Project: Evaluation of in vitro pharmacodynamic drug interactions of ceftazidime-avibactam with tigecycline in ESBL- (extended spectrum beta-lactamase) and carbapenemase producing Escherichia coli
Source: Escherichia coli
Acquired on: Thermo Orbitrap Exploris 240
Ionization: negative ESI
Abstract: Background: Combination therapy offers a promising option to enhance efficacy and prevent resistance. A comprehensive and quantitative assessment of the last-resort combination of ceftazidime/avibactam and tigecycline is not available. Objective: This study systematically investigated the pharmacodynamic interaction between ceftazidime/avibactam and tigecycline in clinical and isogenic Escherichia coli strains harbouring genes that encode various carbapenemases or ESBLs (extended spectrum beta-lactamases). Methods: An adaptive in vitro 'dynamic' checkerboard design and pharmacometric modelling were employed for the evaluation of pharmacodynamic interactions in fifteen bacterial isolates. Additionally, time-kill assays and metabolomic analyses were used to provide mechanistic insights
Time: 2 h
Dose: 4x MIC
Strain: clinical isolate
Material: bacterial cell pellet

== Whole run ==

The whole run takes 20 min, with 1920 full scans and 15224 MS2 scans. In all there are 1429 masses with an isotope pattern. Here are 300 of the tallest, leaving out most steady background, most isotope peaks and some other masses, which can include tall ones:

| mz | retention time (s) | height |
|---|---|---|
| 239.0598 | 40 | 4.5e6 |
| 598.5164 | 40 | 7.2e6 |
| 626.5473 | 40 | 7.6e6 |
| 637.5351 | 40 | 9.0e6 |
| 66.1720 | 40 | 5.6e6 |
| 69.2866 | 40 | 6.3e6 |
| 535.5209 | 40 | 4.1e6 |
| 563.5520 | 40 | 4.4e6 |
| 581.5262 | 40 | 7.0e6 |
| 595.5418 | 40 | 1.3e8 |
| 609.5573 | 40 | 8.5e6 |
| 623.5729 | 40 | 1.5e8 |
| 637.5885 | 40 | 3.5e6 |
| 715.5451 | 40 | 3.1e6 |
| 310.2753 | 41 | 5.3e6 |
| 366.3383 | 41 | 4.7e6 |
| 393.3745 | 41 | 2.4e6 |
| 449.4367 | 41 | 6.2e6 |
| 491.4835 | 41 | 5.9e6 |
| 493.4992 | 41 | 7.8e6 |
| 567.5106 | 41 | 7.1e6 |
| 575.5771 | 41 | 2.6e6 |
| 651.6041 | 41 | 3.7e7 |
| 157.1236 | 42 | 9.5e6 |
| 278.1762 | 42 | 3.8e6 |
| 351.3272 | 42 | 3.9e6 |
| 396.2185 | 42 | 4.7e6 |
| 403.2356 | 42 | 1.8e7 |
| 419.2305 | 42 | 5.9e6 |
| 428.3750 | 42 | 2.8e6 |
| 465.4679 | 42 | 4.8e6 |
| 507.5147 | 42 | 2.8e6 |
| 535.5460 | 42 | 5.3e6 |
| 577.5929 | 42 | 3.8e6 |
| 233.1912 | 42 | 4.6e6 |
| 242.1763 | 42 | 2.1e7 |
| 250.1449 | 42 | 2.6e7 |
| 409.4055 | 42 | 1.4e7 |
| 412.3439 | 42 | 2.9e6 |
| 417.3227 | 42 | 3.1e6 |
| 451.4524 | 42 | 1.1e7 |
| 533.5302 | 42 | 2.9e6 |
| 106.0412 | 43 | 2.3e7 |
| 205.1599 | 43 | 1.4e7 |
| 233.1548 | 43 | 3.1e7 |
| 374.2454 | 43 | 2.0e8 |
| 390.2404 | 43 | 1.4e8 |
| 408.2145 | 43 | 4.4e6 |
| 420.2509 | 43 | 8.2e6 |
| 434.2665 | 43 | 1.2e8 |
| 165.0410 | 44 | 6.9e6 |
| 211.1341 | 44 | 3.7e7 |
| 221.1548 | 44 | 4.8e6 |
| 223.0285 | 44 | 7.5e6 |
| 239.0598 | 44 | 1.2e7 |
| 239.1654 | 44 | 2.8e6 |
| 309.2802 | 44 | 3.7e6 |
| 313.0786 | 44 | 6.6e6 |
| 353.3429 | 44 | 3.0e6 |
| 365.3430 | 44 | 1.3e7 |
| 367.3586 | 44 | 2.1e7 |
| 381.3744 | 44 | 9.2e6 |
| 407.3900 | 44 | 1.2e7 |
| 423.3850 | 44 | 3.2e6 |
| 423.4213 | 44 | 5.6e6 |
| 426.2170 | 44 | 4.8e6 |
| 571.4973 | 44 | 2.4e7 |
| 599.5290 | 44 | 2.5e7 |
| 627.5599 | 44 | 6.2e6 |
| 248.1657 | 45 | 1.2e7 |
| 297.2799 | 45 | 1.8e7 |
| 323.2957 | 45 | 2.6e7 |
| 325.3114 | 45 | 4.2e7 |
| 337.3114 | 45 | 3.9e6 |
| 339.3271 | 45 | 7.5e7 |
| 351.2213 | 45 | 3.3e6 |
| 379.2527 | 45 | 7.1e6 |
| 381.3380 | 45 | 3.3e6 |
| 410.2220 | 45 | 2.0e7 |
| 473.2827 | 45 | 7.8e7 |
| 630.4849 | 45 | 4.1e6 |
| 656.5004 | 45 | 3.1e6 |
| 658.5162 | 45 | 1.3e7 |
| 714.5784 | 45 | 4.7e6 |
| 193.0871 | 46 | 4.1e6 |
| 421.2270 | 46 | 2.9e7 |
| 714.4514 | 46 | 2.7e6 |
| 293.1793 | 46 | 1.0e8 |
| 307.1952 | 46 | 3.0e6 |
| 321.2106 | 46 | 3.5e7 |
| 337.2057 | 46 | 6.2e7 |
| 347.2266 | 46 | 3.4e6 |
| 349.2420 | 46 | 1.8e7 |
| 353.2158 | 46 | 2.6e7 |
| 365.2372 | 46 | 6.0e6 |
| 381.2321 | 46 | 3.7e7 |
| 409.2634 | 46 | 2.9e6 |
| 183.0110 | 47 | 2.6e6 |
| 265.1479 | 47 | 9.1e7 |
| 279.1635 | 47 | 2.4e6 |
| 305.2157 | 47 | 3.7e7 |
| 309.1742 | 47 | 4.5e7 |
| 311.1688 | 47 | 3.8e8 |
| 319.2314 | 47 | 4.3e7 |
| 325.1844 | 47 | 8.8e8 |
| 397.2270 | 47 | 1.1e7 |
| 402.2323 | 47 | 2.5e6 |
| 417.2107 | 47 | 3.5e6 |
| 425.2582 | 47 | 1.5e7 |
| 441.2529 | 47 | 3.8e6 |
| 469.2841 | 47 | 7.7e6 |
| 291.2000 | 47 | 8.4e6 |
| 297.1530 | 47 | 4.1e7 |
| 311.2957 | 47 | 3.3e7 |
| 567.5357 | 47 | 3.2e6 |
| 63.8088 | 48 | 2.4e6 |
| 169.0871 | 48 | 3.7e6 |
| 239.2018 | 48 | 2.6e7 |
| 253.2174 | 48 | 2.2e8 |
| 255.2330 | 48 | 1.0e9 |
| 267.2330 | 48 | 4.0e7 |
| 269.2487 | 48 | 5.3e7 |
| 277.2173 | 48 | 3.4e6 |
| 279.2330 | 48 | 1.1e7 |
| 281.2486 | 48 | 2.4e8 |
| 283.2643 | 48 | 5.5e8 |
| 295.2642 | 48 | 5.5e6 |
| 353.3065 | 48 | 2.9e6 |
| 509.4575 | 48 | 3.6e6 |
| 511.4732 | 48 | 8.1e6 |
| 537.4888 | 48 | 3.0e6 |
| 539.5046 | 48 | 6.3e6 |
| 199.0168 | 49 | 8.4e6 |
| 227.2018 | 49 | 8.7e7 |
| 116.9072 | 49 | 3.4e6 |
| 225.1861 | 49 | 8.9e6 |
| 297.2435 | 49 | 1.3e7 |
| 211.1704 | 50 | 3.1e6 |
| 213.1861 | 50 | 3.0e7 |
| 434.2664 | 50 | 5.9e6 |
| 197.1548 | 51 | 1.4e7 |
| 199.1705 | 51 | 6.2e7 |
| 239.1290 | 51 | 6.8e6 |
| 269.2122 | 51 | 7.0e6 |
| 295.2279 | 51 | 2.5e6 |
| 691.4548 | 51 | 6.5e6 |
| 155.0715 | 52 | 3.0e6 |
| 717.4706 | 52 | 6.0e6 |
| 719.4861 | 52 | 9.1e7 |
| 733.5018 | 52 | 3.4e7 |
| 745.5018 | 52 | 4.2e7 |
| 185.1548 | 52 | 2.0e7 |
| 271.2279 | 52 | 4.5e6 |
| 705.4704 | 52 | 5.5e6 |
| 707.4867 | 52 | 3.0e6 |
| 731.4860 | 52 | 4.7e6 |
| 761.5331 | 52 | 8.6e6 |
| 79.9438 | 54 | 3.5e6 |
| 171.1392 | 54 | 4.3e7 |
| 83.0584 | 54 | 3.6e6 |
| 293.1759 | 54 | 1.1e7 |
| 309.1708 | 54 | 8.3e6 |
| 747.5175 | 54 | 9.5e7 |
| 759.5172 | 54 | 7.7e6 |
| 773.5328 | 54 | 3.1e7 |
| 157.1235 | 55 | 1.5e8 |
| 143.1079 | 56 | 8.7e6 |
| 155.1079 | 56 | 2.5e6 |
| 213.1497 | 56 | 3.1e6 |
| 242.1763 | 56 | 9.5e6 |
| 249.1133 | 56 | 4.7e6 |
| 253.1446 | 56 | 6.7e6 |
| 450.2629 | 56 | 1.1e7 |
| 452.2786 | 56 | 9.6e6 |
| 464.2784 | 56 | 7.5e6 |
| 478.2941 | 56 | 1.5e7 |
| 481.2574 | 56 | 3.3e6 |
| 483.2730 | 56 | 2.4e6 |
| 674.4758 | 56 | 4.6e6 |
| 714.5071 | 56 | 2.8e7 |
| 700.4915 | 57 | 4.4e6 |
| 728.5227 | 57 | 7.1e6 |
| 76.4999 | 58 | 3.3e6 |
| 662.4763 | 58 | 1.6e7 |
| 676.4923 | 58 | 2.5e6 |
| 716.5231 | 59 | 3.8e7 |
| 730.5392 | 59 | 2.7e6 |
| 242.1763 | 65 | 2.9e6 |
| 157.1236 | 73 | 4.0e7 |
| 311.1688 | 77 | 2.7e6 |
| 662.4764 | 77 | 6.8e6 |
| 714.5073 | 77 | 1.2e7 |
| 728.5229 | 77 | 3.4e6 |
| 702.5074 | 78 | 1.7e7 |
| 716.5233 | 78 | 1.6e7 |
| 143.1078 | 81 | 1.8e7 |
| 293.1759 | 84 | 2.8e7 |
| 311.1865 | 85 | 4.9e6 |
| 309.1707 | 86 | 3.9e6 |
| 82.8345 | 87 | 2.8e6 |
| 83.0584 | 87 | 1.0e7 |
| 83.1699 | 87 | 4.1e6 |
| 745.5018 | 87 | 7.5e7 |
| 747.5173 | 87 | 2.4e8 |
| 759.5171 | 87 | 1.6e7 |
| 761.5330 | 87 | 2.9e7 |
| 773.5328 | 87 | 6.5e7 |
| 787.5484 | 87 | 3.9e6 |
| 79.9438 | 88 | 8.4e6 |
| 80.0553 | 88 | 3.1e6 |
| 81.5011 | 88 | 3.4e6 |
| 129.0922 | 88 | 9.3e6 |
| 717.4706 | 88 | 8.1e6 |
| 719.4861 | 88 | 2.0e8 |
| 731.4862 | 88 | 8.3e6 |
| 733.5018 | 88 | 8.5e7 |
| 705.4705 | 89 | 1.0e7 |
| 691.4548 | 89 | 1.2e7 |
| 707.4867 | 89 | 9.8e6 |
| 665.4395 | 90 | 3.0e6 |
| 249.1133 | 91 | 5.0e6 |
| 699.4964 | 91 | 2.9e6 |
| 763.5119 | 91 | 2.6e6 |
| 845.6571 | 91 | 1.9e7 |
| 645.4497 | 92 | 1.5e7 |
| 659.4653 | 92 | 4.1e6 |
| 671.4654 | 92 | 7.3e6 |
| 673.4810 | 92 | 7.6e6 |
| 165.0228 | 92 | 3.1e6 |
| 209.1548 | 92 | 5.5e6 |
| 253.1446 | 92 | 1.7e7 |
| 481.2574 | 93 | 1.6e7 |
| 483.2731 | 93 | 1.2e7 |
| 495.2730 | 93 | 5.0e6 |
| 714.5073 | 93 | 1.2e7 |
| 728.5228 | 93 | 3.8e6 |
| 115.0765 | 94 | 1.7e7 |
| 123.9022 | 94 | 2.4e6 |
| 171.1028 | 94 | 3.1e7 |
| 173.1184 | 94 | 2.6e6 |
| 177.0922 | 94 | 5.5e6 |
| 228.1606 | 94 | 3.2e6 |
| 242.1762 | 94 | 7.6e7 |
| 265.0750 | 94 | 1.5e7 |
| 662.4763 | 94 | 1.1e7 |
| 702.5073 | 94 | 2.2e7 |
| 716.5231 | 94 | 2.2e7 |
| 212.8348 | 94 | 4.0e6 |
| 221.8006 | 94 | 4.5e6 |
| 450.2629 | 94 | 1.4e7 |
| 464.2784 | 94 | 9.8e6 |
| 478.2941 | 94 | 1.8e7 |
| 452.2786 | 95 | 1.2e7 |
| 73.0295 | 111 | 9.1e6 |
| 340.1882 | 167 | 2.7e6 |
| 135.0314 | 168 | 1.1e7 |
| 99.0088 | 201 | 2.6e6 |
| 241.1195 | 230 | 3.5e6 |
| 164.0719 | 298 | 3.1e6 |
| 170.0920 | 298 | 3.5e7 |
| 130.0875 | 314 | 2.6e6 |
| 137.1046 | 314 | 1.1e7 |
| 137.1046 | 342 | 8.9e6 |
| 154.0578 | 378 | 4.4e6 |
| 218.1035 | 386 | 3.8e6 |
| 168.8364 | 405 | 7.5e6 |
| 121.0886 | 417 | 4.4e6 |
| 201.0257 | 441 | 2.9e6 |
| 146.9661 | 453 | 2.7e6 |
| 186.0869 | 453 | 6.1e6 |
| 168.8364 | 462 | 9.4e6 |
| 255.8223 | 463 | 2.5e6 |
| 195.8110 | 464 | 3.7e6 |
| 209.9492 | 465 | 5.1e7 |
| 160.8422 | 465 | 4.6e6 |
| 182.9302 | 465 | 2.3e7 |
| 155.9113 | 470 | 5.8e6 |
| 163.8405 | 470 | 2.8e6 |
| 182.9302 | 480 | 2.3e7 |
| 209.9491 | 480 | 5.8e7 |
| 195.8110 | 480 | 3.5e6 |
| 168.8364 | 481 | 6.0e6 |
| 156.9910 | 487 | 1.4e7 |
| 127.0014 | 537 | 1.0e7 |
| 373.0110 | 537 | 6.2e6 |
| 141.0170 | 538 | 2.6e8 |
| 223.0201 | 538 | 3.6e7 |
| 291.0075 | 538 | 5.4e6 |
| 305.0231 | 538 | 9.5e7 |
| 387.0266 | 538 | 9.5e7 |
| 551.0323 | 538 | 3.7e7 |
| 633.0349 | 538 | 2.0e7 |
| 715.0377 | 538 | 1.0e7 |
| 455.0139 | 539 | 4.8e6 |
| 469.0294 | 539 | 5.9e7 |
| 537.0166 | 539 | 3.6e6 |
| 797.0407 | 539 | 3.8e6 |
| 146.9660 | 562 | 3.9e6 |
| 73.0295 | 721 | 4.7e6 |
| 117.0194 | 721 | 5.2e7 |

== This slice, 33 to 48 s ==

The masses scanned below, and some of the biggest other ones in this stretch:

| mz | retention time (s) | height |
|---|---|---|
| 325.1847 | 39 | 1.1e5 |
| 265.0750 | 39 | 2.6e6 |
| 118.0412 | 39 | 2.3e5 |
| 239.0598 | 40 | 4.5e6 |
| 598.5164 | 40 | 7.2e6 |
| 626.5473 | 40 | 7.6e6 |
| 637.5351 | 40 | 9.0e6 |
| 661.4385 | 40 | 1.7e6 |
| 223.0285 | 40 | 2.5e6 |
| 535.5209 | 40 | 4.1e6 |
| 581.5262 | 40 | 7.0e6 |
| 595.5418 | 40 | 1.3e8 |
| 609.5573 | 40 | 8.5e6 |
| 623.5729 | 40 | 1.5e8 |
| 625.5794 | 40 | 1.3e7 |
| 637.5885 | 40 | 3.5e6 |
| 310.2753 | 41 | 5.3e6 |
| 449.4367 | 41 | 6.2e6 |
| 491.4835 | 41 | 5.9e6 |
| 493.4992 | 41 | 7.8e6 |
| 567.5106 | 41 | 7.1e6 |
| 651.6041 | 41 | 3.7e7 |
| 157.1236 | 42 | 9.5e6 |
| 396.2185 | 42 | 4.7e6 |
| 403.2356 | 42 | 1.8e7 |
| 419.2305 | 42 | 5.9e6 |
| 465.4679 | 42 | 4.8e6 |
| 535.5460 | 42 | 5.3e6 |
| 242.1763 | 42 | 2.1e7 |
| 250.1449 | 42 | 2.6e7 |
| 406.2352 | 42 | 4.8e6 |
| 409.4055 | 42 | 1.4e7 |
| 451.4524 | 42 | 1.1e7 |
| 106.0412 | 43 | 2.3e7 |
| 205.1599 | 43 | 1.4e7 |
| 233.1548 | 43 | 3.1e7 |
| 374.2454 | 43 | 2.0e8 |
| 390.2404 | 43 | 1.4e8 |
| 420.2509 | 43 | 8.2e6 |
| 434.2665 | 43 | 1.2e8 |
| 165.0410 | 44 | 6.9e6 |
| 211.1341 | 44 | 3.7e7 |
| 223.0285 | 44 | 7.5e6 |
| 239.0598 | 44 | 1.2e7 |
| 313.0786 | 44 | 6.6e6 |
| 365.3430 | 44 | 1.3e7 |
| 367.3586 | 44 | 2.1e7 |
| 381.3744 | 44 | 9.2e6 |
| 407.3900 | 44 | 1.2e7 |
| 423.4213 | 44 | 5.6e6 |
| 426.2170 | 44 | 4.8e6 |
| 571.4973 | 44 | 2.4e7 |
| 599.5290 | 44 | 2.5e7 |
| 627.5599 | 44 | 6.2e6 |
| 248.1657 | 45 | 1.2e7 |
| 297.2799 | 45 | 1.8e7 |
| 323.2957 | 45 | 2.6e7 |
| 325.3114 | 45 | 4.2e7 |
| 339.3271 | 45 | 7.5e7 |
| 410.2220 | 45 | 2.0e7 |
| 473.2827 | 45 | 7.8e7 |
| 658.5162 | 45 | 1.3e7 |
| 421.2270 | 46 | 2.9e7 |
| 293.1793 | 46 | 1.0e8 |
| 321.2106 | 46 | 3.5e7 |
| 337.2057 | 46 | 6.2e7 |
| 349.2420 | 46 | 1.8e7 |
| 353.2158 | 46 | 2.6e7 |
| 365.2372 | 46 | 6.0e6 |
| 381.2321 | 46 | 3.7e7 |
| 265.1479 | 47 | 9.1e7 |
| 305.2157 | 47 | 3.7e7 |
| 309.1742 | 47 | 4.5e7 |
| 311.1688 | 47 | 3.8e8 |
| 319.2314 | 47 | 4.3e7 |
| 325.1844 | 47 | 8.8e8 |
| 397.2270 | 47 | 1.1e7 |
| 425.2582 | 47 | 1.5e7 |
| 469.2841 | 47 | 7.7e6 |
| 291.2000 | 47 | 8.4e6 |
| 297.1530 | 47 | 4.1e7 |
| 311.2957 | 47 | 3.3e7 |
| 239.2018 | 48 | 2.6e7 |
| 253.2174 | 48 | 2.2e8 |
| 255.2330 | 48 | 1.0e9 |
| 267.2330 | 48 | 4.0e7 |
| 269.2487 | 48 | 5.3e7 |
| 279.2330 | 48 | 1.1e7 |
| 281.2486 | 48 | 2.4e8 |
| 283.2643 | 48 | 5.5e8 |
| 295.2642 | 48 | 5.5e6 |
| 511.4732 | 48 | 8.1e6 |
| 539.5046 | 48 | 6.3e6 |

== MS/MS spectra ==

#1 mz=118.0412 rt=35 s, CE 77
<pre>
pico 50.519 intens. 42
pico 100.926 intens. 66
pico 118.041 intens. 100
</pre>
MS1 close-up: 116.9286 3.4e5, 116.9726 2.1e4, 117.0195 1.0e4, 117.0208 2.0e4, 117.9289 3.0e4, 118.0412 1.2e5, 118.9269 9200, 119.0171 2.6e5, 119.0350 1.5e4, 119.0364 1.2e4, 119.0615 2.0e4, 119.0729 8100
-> Composition C6H4N3-; not identified further. A better scan would help confirm this.

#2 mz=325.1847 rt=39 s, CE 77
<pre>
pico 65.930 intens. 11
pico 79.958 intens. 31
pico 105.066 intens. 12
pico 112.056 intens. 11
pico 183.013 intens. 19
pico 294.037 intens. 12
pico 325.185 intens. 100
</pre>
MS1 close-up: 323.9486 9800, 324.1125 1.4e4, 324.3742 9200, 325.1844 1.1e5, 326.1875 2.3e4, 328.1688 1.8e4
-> Ion formula probably C18H29O3S-. Confidence 0.66.
Ranked candidates for C18H30O3S [M-H]-:
  2-dodecylbenzenesulfonic acid, CCCCCCCCCCCCc1ccccc1S(=O)(=O)O (35%)
  Dodecylbenzenesulfonic acid, CCCCCCCCCCCCc1ccc(S(=O)(=O)O)cc1 (4%)
  not listed (61%)

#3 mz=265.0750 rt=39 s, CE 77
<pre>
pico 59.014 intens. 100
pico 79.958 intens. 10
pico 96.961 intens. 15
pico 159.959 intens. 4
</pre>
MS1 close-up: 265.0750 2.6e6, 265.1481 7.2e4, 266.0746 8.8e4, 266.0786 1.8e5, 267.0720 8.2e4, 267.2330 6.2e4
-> Ion formula probably C10H17O6S-. A better scan would help confirm this. Confidence 0.83.

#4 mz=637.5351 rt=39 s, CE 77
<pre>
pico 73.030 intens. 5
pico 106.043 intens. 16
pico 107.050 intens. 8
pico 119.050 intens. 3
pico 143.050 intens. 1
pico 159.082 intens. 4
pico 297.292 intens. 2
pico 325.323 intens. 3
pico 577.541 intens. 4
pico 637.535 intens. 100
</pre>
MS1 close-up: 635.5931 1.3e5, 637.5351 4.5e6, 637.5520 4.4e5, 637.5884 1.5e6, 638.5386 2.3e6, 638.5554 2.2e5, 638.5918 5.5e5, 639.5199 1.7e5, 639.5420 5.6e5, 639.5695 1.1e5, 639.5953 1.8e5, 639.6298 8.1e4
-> [M-H]- of C46H70O; best candidate, uncertain: 2-octaprenylphenol, CC(C)=CCCC(C)=CCCC(C)=CCCC(C)=CCCC(C)=CCCC(C)=CCCC(C)=CCCC(C)=CCc1ccccc1O. Confidence 0.68. Class: Prenol lipids.
Ranked candidates for C46H70O [M-H]-:
  2-octaprenylphenol, CC(C)=CCCC(C)=CCCC(C)=CCCC(C)=CCCC(C)=CCCC(C)=CCCC(C)=CCCC(C)=CCc1ccccc1O (68%)
  not listed (32%)

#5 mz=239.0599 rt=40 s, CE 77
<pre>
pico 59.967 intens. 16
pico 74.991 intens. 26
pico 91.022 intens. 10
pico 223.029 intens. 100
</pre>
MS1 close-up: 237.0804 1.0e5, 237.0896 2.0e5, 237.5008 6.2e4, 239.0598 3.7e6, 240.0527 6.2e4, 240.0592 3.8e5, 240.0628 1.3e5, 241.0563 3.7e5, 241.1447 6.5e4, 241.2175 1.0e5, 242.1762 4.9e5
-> Ranked ion formulas (unconfirmed): C8H15O6S- 0.73. The first would be C8H16O6S as [M-H]-. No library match.

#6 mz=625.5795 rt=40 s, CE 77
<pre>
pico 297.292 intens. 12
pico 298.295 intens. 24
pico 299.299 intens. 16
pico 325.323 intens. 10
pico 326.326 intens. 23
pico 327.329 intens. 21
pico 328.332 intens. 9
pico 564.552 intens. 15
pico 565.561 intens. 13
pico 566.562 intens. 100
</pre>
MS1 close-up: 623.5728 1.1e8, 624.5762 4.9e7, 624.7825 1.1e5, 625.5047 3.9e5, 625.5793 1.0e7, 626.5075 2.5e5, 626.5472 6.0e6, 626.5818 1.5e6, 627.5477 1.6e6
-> Ion formula probably C38H75N2O4-. The selected precursor is its M+2 isotope peak.

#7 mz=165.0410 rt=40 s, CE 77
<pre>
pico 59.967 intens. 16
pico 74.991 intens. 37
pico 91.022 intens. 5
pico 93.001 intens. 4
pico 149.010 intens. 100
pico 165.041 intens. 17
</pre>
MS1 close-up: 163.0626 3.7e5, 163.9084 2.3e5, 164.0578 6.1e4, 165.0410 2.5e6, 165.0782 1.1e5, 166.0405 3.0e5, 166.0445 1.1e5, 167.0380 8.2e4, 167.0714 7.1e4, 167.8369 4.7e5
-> Ranked ion formulas (unconfirmed): C6H13OS2- 0.65. The first would be C6H14OS2 as [M-H]-. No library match.

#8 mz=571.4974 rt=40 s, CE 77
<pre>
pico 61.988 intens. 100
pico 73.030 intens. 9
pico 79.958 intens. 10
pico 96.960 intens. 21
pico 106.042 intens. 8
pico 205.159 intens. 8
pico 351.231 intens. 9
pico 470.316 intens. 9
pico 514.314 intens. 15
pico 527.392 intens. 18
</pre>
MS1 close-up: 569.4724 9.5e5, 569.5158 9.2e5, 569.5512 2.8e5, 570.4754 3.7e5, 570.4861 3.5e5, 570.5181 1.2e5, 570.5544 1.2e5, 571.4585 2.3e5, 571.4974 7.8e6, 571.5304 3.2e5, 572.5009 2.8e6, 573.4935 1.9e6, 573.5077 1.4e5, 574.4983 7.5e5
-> Ion formula probably C34H68ClN2O2-. Another ion of the same compound would help confirm this. Some main peaks are unassigned, so the spectrum may be mixed.

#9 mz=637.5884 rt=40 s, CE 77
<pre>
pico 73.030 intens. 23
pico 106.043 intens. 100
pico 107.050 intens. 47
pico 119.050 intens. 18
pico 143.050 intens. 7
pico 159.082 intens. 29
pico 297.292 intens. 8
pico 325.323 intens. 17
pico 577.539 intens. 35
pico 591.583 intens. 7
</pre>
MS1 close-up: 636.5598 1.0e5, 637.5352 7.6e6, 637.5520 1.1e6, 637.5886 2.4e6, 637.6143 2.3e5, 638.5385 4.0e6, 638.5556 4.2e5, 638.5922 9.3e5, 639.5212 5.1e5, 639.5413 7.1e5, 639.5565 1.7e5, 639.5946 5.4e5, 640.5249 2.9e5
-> Formula: undetermined. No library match. The spectrum may be mixed.

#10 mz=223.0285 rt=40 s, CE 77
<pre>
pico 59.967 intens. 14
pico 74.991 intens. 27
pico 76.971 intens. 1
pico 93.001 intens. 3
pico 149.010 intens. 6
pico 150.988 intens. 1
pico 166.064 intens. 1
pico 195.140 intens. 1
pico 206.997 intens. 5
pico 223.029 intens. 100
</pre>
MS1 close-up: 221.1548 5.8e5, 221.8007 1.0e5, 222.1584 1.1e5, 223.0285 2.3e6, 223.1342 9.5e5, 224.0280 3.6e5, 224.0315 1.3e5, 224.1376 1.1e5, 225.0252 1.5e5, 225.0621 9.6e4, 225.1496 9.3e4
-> Ranked ion formulas (unconfirmed): C7H11O6S- 0.89. The first would be C7H12O6S as [M-H]-. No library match.

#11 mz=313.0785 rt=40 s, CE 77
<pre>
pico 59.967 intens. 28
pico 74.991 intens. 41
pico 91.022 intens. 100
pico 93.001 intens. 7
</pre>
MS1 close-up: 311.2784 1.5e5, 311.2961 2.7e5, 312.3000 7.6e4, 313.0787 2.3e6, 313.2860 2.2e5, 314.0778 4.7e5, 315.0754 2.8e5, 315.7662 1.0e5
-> Ranked ion formulas (unconfirmed): C11H21O6S2- 0.77. The first would be C11H22O6S2 as [M-H]-. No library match.

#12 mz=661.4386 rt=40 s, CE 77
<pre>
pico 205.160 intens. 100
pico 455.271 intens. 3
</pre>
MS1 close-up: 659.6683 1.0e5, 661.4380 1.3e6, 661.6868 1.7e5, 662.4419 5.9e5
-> Likely formula C42H63O4P ([M-H]-, ion C42H62O4P-). Confidence 0.72. Class: Organic phosphoric acids and derivatives.
Ranked candidates for C42H63O4P [M-H]-:
  Tris(2,4-di-tert-butylphenyl)phosphate, CC(C)(C)c1ccc(OP(=O)(Oc2ccc(C(C)(C)C)cc2C(C)(C)C)Oc2ccc(C(C)(C)C)cc2C(C)(C)C)c(C(C)(C)C)c1 (10%)
  tris(2,4-dibutylphenyl) phosphate, CCCCc1ccc(OP(=O)(Oc2ccc(CCCC)cc2CCCC)Oc2ccc(CCCC)cc2CCCC)c(CCCC)c1 (3%)
  tris[2,6-di(butan-2-yl)phenyl] phosphate, CCC(C)c1cccc(C(C)CC)c1OP(=O)(Oc1c(C(C)CC)cccc1C(C)CC)Oc1c(C(C)CC)cccc1C(C)CC (3%)
  not listed (84%)

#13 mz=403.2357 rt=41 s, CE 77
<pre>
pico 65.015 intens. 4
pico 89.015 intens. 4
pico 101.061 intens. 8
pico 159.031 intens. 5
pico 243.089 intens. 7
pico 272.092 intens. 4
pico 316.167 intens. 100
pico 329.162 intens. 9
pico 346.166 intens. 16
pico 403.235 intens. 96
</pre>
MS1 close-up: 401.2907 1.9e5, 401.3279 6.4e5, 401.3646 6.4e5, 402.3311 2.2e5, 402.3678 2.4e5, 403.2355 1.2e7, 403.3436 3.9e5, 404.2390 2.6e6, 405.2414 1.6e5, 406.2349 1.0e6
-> Ion formula probably C20H36NO5S-. The selected precursor is its M+1 isotope peak.

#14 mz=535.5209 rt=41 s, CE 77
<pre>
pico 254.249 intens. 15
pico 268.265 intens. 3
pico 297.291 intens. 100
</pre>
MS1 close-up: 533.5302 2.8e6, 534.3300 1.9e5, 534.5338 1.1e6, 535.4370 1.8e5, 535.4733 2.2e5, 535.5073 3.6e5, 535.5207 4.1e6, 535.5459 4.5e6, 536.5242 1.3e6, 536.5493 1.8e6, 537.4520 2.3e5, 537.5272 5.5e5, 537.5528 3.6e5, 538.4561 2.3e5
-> Likely formula C34H68N2O2 ([M-H]-, ion C34H67N2O2-). Confidence 0.80. The spectrum may be mixed.
Ranked candidates for C34H68N2O2 [M-H]-:
  N-[2-(hexadecanoylamino)ethyl]hexadecanamide, CCCCCCCCCCCCCCCC(=O)NCCNC(=O)CCCCCCCCCCCCCCC (12%)
  CCCCCCCCCCCCCCCCCC(=O)NCCNC(=O)CCCCCCCCCCCCC (in silico) (10%)
  not listed (78%)

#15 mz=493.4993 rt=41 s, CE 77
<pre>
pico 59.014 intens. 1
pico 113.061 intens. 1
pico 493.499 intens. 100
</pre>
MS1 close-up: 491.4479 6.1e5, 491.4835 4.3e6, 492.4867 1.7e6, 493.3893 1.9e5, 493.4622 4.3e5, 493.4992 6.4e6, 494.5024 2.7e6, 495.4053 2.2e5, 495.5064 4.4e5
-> Ion formula probably C33H65O2-. A better scan would help confirm this. Confidence 0.87.

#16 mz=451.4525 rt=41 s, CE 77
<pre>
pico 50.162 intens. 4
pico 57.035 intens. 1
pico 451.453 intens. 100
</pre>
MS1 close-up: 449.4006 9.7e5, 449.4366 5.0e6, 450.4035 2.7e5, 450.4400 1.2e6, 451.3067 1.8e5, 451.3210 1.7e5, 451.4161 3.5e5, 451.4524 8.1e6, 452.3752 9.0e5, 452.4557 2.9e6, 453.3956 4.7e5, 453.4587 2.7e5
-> Composition C30H59O2-; not identified further. A better scan would help confirm this.

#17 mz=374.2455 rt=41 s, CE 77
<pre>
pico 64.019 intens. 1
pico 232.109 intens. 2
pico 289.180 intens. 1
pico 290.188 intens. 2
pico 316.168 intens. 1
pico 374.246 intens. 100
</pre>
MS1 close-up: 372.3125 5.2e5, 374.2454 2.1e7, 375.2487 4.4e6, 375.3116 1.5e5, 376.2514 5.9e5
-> [M-H]- of C21H33N3O3; best candidate, uncertain: CC(C)(C)C(=O)Nc1cc(NC(=O)C(C)(C)C)cc(NC(=O)C(C)(C)C)c1. Confidence 0.55. Class: Benzene and substituted derivatives.
Ranked candidates for C21H33N3O3 [M-H]-:
  CC(C)(C)C(=O)Nc1cc(NC(=O)C(C)(C)C)cc(NC(=O)C(C)(C)C)c1 (55%)
  not listed (45%)

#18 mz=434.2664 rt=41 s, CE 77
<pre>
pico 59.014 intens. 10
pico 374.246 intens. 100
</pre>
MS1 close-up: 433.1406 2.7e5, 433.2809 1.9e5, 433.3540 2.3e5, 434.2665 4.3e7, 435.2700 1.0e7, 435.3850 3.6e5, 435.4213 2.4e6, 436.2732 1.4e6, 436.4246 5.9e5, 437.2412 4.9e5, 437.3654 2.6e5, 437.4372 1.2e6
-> Comes out with scan 17, and together they fit one molecule, C21H33N3O3, as [M-H]- there and [M+CH3COO]- here. That would make the ion C23H36N3O5-.
Ranked candidates for C21H33N3O3 [M+CH3COO]-:
  CC(C)(C)C(=O)Nc1cc(NC(=O)C(C)(C)C)cc(NC(=O)C(C)(C)C)c1 (49%)
  N-[3,5-bis(3-methylbutanoylamino)phenyl]-3-methylbutanamide, CC(C)CC(=O)Nc1cc(NC(=O)CC(C)C)cc(NC(=O)CC(C)C)c1 (4%)
  not listed (47%)

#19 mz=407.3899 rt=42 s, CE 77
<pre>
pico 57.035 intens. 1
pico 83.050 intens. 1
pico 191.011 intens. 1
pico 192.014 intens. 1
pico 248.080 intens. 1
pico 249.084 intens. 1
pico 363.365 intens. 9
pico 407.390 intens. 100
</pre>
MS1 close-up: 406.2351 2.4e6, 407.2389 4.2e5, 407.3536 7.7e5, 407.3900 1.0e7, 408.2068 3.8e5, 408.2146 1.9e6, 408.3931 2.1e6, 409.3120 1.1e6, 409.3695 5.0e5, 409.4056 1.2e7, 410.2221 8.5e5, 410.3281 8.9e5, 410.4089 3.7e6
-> Composition C27H51O2-; not identified further. A better scan would help confirm this. Confidence 0.95.

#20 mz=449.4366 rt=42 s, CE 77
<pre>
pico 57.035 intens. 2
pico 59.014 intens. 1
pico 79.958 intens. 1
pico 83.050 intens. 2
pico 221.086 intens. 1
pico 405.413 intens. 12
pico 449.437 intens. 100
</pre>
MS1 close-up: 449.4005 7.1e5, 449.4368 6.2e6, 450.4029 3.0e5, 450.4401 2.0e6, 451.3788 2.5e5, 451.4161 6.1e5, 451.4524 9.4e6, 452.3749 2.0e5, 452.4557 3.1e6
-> Composition C30H57O2-; not identified further. A better scan would help confirm this.

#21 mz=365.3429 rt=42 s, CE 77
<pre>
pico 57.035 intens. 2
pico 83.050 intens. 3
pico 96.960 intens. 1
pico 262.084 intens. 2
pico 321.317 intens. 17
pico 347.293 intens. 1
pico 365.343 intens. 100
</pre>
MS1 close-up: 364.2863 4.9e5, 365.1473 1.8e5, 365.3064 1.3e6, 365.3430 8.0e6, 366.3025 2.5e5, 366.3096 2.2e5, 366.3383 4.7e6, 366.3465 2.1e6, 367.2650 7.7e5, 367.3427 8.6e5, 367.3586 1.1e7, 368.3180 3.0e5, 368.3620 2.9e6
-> Likely formula C24H46O2 ([M-H]-, ion C24H45O2-). Confidence 0.85. Class: Fatty Acyls.

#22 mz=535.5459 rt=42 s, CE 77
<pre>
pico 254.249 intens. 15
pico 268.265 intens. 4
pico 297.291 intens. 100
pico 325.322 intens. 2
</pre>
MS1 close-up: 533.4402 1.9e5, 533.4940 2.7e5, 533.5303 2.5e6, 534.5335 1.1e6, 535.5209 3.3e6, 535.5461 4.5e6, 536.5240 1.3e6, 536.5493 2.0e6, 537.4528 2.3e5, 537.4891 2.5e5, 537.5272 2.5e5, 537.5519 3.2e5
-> Ion formula probably C36H71O2-. Some main peaks are unassigned, so the spectrum may be mixed.

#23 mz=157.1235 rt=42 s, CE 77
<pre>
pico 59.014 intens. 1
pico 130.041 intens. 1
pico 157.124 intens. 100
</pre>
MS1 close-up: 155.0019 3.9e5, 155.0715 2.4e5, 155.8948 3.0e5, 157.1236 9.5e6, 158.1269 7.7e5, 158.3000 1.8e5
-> Composition C9H17O2-; not identified further. A better scan would help confirm this.

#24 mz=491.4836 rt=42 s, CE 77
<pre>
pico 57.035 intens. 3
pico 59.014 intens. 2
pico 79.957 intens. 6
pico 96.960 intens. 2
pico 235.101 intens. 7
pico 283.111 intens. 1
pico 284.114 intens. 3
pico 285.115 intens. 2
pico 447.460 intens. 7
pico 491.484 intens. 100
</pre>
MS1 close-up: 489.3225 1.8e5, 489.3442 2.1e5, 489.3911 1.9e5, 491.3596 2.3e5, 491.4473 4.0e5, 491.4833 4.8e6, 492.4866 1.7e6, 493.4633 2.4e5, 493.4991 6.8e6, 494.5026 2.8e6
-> Ion formula probably C33H63O2-.

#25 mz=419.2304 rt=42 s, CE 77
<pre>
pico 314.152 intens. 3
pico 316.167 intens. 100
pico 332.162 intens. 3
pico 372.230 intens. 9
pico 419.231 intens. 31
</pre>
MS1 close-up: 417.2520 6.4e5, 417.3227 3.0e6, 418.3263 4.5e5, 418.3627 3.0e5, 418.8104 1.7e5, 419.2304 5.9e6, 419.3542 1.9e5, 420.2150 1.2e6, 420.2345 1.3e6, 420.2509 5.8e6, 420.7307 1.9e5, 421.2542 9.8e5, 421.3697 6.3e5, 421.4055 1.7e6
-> Ranked ion formulas (unconfirmed): C21H31N4O5- 0.29. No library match.

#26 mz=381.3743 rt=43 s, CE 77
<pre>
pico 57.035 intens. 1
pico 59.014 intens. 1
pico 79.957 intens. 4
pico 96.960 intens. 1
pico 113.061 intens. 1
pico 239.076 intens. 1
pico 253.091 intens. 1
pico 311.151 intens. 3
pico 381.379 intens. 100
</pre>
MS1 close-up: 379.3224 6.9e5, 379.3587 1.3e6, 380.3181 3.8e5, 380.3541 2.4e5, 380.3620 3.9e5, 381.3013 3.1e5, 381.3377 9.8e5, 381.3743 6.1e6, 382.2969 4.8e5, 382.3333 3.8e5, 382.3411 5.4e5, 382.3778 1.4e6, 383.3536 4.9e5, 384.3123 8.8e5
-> Formula: undetermined. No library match.

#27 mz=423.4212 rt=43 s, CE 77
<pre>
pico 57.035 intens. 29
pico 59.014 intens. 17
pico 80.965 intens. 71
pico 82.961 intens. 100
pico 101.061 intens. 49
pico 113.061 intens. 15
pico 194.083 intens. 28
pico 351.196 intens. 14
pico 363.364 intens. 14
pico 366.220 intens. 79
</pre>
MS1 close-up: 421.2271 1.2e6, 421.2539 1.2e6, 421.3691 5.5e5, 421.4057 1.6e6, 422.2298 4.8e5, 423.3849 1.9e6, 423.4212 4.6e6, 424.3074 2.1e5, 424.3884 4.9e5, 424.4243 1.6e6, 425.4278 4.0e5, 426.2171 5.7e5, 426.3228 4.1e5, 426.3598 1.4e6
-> Formula: undetermined. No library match.

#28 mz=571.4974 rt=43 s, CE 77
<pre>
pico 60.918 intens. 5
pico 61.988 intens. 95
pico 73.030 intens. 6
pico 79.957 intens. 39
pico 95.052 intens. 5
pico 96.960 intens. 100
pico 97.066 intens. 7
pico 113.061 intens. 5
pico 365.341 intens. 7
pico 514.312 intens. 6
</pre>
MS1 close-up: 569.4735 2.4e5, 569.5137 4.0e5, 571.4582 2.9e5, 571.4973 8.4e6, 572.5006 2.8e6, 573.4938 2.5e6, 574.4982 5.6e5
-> Ion formula probably C34H68ClN2O2-. Another ion of the same compound would help confirm this. Some main peaks are unassigned, so the spectrum may be mixed.

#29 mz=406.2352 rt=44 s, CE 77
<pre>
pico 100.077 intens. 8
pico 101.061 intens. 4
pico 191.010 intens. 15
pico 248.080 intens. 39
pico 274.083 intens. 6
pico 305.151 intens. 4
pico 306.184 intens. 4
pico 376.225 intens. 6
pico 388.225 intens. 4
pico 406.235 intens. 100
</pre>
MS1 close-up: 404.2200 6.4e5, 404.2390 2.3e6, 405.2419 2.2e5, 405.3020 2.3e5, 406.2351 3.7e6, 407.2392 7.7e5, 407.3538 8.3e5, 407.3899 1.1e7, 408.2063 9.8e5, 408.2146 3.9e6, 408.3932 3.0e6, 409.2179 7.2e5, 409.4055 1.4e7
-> Mass differences fit CH2O to 376.225. Ranked ion formulas (unconfirmed): C21H32N3O5- 0.63. The first would be C21H33N3O5 as [M-H]-. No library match.

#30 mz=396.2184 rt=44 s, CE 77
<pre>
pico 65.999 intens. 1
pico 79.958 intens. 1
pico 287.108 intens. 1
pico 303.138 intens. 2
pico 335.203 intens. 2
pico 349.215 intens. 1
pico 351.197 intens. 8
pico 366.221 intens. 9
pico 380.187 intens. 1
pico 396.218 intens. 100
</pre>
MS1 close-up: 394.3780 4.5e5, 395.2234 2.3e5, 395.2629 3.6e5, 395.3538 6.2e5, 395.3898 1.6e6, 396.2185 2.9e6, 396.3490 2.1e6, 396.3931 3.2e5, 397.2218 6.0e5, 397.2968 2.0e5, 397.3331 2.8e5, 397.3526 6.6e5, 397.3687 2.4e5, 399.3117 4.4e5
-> Mass differences fit CH3NO to 351.197. Ranked ion formulas (unconfirmed): C24H30NO4- 0.88. The first would be C24H31NO4 as [M-H]-. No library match.

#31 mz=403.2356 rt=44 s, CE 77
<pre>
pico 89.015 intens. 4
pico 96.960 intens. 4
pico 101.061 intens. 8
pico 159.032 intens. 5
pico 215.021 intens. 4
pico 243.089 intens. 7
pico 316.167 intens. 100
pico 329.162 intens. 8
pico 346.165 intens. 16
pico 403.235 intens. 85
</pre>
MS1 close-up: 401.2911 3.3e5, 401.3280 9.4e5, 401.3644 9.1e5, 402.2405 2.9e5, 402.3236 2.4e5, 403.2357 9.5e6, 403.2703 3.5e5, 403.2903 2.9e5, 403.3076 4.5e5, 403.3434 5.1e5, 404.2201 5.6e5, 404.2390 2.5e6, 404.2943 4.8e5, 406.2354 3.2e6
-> Ion formula probably C20H36NO5S-. The selected precursor is its M+1 isotope peak.

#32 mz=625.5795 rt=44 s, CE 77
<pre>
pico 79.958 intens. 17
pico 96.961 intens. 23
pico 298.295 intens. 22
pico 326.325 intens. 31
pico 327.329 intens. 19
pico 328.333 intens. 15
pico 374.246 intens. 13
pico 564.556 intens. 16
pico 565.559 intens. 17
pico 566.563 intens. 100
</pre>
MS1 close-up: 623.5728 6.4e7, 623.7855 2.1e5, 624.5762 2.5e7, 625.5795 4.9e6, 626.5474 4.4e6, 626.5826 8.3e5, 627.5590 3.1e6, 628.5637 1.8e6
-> Mass differences fit C2H4O2 to 565.559. Ion formula probably C38H75N2O4-. The selected precursor is its M+2 isotope peak.

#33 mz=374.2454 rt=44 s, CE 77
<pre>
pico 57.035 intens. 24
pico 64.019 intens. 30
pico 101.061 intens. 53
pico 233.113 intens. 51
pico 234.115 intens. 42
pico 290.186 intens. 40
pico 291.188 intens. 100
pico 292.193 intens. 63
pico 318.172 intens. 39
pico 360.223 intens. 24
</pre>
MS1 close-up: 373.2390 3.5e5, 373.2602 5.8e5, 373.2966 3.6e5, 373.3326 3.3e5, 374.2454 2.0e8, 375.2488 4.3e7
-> Likely formula C21H33N3O3 ([M-H]-, ion C21H32N3O3-). Confidence 0.71. Class: Benzene and substituted derivatives. Another ion of the same compound would help confirm this.

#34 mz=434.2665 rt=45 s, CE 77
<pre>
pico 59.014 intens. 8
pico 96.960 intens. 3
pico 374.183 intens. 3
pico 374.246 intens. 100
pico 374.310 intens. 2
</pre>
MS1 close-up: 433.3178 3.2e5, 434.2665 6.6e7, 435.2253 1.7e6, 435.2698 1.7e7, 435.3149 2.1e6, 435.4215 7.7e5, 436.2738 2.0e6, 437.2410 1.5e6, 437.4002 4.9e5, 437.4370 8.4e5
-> Appears at about the same time as scan 17, and together they fit one molecule, C21H33N3O3, as [M-H]- there and [M+CH3COO]- here. So this ion is probably C23H36N3O5-.
Ranked candidates for C21H33N3O3 [M+CH3COO]-:
  CC(C)(C)C(=O)Nc1cc(NC(=O)C(C)(C)C)cc(NC(=O)C(C)(C)C)c1 (49%)
  N-[3,5-bis(3-methylbutanoylamino)phenyl]-3-methylbutanamide, CC(C)CC(=O)Nc1cc(NC(=O)CC(C)C)cc(NC(=O)CC(C)C)c1 (4%)
  not listed (47%)

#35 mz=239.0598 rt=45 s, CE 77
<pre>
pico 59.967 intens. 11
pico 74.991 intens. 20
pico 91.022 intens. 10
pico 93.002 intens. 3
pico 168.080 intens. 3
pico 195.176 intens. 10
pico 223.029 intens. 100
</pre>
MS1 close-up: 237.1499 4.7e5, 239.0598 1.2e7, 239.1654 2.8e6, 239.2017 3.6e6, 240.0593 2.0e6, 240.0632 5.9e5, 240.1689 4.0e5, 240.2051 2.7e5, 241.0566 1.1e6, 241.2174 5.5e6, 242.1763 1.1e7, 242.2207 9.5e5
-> Ranked ion formulas (unconfirmed): C8H15O6S- 0.64. The first would be C8H16O6S as [M-H]-. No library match.

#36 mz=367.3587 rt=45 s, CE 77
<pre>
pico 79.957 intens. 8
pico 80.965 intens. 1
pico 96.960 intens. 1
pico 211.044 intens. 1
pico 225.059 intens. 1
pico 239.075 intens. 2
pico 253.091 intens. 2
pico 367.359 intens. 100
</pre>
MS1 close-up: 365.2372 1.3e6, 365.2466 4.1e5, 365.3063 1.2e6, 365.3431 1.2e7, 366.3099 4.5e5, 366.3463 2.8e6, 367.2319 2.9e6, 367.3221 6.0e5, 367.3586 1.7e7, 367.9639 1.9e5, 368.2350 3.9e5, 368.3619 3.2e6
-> Ion formula probably C24H47O2-.

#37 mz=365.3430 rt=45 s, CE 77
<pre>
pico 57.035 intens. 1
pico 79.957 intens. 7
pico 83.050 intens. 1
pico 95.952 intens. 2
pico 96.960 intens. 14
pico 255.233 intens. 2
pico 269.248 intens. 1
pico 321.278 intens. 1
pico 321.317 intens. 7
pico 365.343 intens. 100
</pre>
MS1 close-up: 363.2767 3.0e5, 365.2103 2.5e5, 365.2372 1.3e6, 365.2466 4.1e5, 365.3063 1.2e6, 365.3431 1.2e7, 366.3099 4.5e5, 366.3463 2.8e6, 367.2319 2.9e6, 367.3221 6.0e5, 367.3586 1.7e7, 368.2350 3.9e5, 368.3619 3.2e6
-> Likely formula C24H46O2 ([M-H]-, ion C24H45O2-).

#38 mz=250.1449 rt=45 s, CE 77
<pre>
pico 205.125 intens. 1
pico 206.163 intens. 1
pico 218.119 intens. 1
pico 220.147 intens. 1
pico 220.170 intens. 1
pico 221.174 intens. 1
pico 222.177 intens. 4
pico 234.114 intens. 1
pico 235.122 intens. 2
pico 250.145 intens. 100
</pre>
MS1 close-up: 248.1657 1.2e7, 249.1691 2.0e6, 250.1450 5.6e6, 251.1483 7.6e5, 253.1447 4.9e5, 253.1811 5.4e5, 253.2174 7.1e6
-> Mass differences fit CH4O to 218.119. Ion formula probably C14H20NO3-. A better scan would help confirm this.

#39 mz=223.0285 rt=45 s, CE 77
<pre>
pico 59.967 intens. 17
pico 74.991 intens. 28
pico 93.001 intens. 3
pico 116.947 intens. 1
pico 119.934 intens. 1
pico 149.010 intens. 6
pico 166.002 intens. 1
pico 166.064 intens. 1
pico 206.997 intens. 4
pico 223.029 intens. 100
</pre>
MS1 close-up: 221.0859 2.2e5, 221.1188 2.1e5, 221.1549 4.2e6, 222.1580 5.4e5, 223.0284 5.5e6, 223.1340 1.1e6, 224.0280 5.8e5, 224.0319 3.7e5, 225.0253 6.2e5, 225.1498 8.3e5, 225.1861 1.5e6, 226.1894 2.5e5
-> Ranked ion formulas (unconfirmed): C7H11O6S- 0.79. The first would be C7H12O6S as [M-H]-. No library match.

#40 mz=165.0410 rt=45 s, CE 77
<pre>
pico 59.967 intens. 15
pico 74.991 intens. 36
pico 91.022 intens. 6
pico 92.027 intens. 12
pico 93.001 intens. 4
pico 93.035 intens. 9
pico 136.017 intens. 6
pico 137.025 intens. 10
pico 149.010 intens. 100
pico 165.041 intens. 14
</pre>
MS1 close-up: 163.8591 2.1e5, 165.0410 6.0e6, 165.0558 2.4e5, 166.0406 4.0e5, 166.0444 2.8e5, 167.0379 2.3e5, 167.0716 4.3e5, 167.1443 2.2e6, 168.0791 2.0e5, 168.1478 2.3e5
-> Ranked ion formulas (unconfirmed): C6H13OS2- 0.50. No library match.

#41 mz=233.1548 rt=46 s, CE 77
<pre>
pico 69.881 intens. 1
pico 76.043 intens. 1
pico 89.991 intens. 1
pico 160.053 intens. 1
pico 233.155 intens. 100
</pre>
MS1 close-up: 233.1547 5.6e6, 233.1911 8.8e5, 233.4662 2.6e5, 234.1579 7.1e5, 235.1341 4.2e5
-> Ion formula probably C15H21O2-.

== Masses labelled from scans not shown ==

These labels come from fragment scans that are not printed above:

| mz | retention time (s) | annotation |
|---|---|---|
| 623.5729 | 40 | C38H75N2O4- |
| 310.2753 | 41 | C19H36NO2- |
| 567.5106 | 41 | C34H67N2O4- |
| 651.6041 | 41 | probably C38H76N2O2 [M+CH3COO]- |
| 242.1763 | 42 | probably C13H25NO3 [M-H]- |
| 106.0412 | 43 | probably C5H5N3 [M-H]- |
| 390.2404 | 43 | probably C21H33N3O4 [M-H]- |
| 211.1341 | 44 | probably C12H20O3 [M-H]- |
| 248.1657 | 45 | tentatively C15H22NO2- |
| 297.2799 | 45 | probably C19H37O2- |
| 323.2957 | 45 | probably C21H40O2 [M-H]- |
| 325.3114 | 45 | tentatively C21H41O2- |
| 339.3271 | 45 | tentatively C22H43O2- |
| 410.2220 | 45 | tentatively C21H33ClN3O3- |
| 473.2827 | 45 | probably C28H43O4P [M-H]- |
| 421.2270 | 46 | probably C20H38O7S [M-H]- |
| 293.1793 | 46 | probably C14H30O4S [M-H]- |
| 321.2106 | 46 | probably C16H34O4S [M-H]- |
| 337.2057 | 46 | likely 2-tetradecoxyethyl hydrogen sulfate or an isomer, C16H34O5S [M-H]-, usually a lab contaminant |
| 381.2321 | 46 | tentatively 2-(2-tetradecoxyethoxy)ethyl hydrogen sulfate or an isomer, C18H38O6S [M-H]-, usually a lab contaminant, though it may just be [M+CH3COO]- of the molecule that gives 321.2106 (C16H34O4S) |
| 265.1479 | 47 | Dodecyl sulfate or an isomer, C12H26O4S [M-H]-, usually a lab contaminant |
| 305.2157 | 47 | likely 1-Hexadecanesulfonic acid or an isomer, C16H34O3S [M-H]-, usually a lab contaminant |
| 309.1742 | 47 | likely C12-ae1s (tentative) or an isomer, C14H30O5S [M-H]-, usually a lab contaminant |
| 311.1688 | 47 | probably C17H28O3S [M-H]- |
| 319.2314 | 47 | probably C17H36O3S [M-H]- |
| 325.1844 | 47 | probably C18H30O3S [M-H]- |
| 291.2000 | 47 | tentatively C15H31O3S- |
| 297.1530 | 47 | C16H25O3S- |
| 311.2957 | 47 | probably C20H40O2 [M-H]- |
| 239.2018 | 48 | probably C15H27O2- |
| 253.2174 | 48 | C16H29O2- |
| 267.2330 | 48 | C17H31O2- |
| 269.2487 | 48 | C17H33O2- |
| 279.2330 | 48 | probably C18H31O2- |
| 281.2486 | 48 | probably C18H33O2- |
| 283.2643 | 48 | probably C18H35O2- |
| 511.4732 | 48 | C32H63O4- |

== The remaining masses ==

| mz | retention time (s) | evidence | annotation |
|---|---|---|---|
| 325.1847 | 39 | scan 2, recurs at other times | tentatively C18H29O3S- (perhaps background, or a peak's tail) |
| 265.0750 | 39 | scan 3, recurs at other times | tentatively C10H17O6S- (perhaps background, or a peak's tail) |
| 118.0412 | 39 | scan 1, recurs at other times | probably C6H4N3- (perhaps background, or a peak's tail) |
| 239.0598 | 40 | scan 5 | unknown |
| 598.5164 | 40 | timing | probably [M+NO3]- of the molecule that gives 535.5209 (C34H68N2O2) |
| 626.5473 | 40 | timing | probably [M+NO3]- of the molecule that gives 623.5729 (C36H72N2O2) |
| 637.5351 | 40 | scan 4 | tentatively 2-octaprenylphenol, C46H70O [M-H]- |
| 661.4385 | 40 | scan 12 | probably C42H63O4P [M-H]- |
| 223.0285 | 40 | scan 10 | unknown |
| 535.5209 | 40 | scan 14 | probably C34H68N2O2 [M-H]- (the spectrum may be mixed) |
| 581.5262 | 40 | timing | probably [M+HCOO]- of the molecule that gives 535.5209 (C34H68N2O2) |
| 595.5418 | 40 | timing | probably [M+CH3COO]- of the molecule that gives 535.5209 (C34H68N2O2) |
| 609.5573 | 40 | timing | probably [M+HCOO]- of the molecule that gives 623.5729 (C36H72N2O2) |
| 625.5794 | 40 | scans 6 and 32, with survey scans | probably an isotope peak of 623.5729 |
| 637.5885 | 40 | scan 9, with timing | probably [M+HCOO]- of the molecule that gives 651.6041 (C38H76N2O2) |
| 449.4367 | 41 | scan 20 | probably C30H57O2- |
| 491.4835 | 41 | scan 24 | tentatively C33H63O2- |
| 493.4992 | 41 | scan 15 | tentatively C33H65O2- |
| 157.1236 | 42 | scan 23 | probably C9H17O2- |
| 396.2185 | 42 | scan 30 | unknown |
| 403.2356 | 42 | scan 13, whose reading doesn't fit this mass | unknown |
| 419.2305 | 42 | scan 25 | unknown |
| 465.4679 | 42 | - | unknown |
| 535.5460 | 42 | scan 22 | tentatively C36H71O2- (the spectrum may be mixed) |
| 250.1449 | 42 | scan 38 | tentatively C14H20NO3- |
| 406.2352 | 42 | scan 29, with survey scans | probably an isotope peak of 403.2356 |
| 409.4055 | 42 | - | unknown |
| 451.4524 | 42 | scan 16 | probably C30H59O2- |
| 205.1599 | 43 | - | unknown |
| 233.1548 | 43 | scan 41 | tentatively C15H21O2- |
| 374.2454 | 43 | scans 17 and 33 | tentatively CC(C)(C)C(=O)Nc1cc(NC(=O)C(C)(C)C)cc(NC(=O)C(C)(C)C)c1, C21H33N3O3 [M-H]-, usually a lab contaminant |
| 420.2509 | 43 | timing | probably [M+HCOO]- of the molecule that gives 374.2454 (C21H33N3O3), usually a lab contaminant |
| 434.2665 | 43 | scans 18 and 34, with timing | probably [M+CH3COO]- of the molecule that gives 374.2454 (C21H33N3O3), usually a lab contaminant |
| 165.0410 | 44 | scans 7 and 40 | unknown |
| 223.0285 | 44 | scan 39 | unknown |
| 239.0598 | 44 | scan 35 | unknown |
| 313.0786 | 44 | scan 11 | unknown |
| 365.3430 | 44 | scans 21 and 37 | probably C24H46O2 [M-H]- |
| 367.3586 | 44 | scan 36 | tentatively C24H47O2- |
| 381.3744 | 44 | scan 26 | unknown |
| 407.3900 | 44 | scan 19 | probably C27H51O2- |
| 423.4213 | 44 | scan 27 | unknown |
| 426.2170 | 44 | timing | probably [M+Cl]- of the molecule that gives 390.2404 (C21H33N3O4) |
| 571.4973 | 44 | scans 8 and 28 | tentatively C34H68ClN2O2- (the spectrum may be mixed) |
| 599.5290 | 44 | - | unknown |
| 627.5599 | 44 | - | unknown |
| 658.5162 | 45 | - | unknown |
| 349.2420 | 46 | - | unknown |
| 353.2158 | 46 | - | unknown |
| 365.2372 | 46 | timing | probably [M+CH3COO]- of the molecule that gives 305.2157 (likely 1-Hexadecanesulfonic acid or an isomer), usually a lab contaminant |
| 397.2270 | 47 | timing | probably [M+CH3COO]- of the molecule that gives 337.2057 (likely 2-tetradecoxyethyl hydrogen sulfate or an isomer), usually a lab contaminant |
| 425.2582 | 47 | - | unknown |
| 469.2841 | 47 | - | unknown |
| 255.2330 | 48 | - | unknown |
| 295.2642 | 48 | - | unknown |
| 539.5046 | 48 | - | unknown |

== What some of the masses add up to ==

- At 40 s, 4 masses probably come from one molecule, C34H68N2O2: 535.5209 [M-H]-, 581.5262 [M+HCOO]-, 595.5418 [M+CH3COO]- and 598.5164 [M+NO3]-.
- At 40 s, 3 masses probably come from one molecule, C36H72N2O2: 623.5729 [M+CH3COO]-, 609.5573 [M+HCOO]- and 626.5473 [M+NO3]-.
- At 41 s, 2 masses probably come from one molecule, C38H76N2O2: 651.6041 [M+CH3COO]- and 637.5885 [M+HCOO]-.
- At 43 s, 3 masses probably come from one molecule, tentatively CC(C)(C)C(=O)Nc1cc(NC(=O)C(C)(C)C)cc(NC(=O)C(C)(C)C)c1 (C21H33N3O3), usually a lab contaminant: 374.2454 [M-H]-, 420.2509 [M+HCOO]- and 434.2665 [M+CH3COO]-.
- At 43 s, 2 masses probably come from one molecule, C21H33N3O4: 390.2404 [M-H]- and 426.2170 [M+Cl]-.
- At 46 s, 2 masses probably come from one molecule, likely 2-tetradecoxyethyl hydrogen sulfate or an isomer (C16H34O5S), usually a lab contaminant: 337.2057 [M-H]- and 397.2270 [M+CH3COO]-.
- At 47 s, 2 masses probably come from one molecule, likely 1-Hexadecanesulfonic acid or an isomer (C16H34O3S), usually a lab contaminant: 305.2157 [M-H]- and 365.2372 [M+CH3COO]-.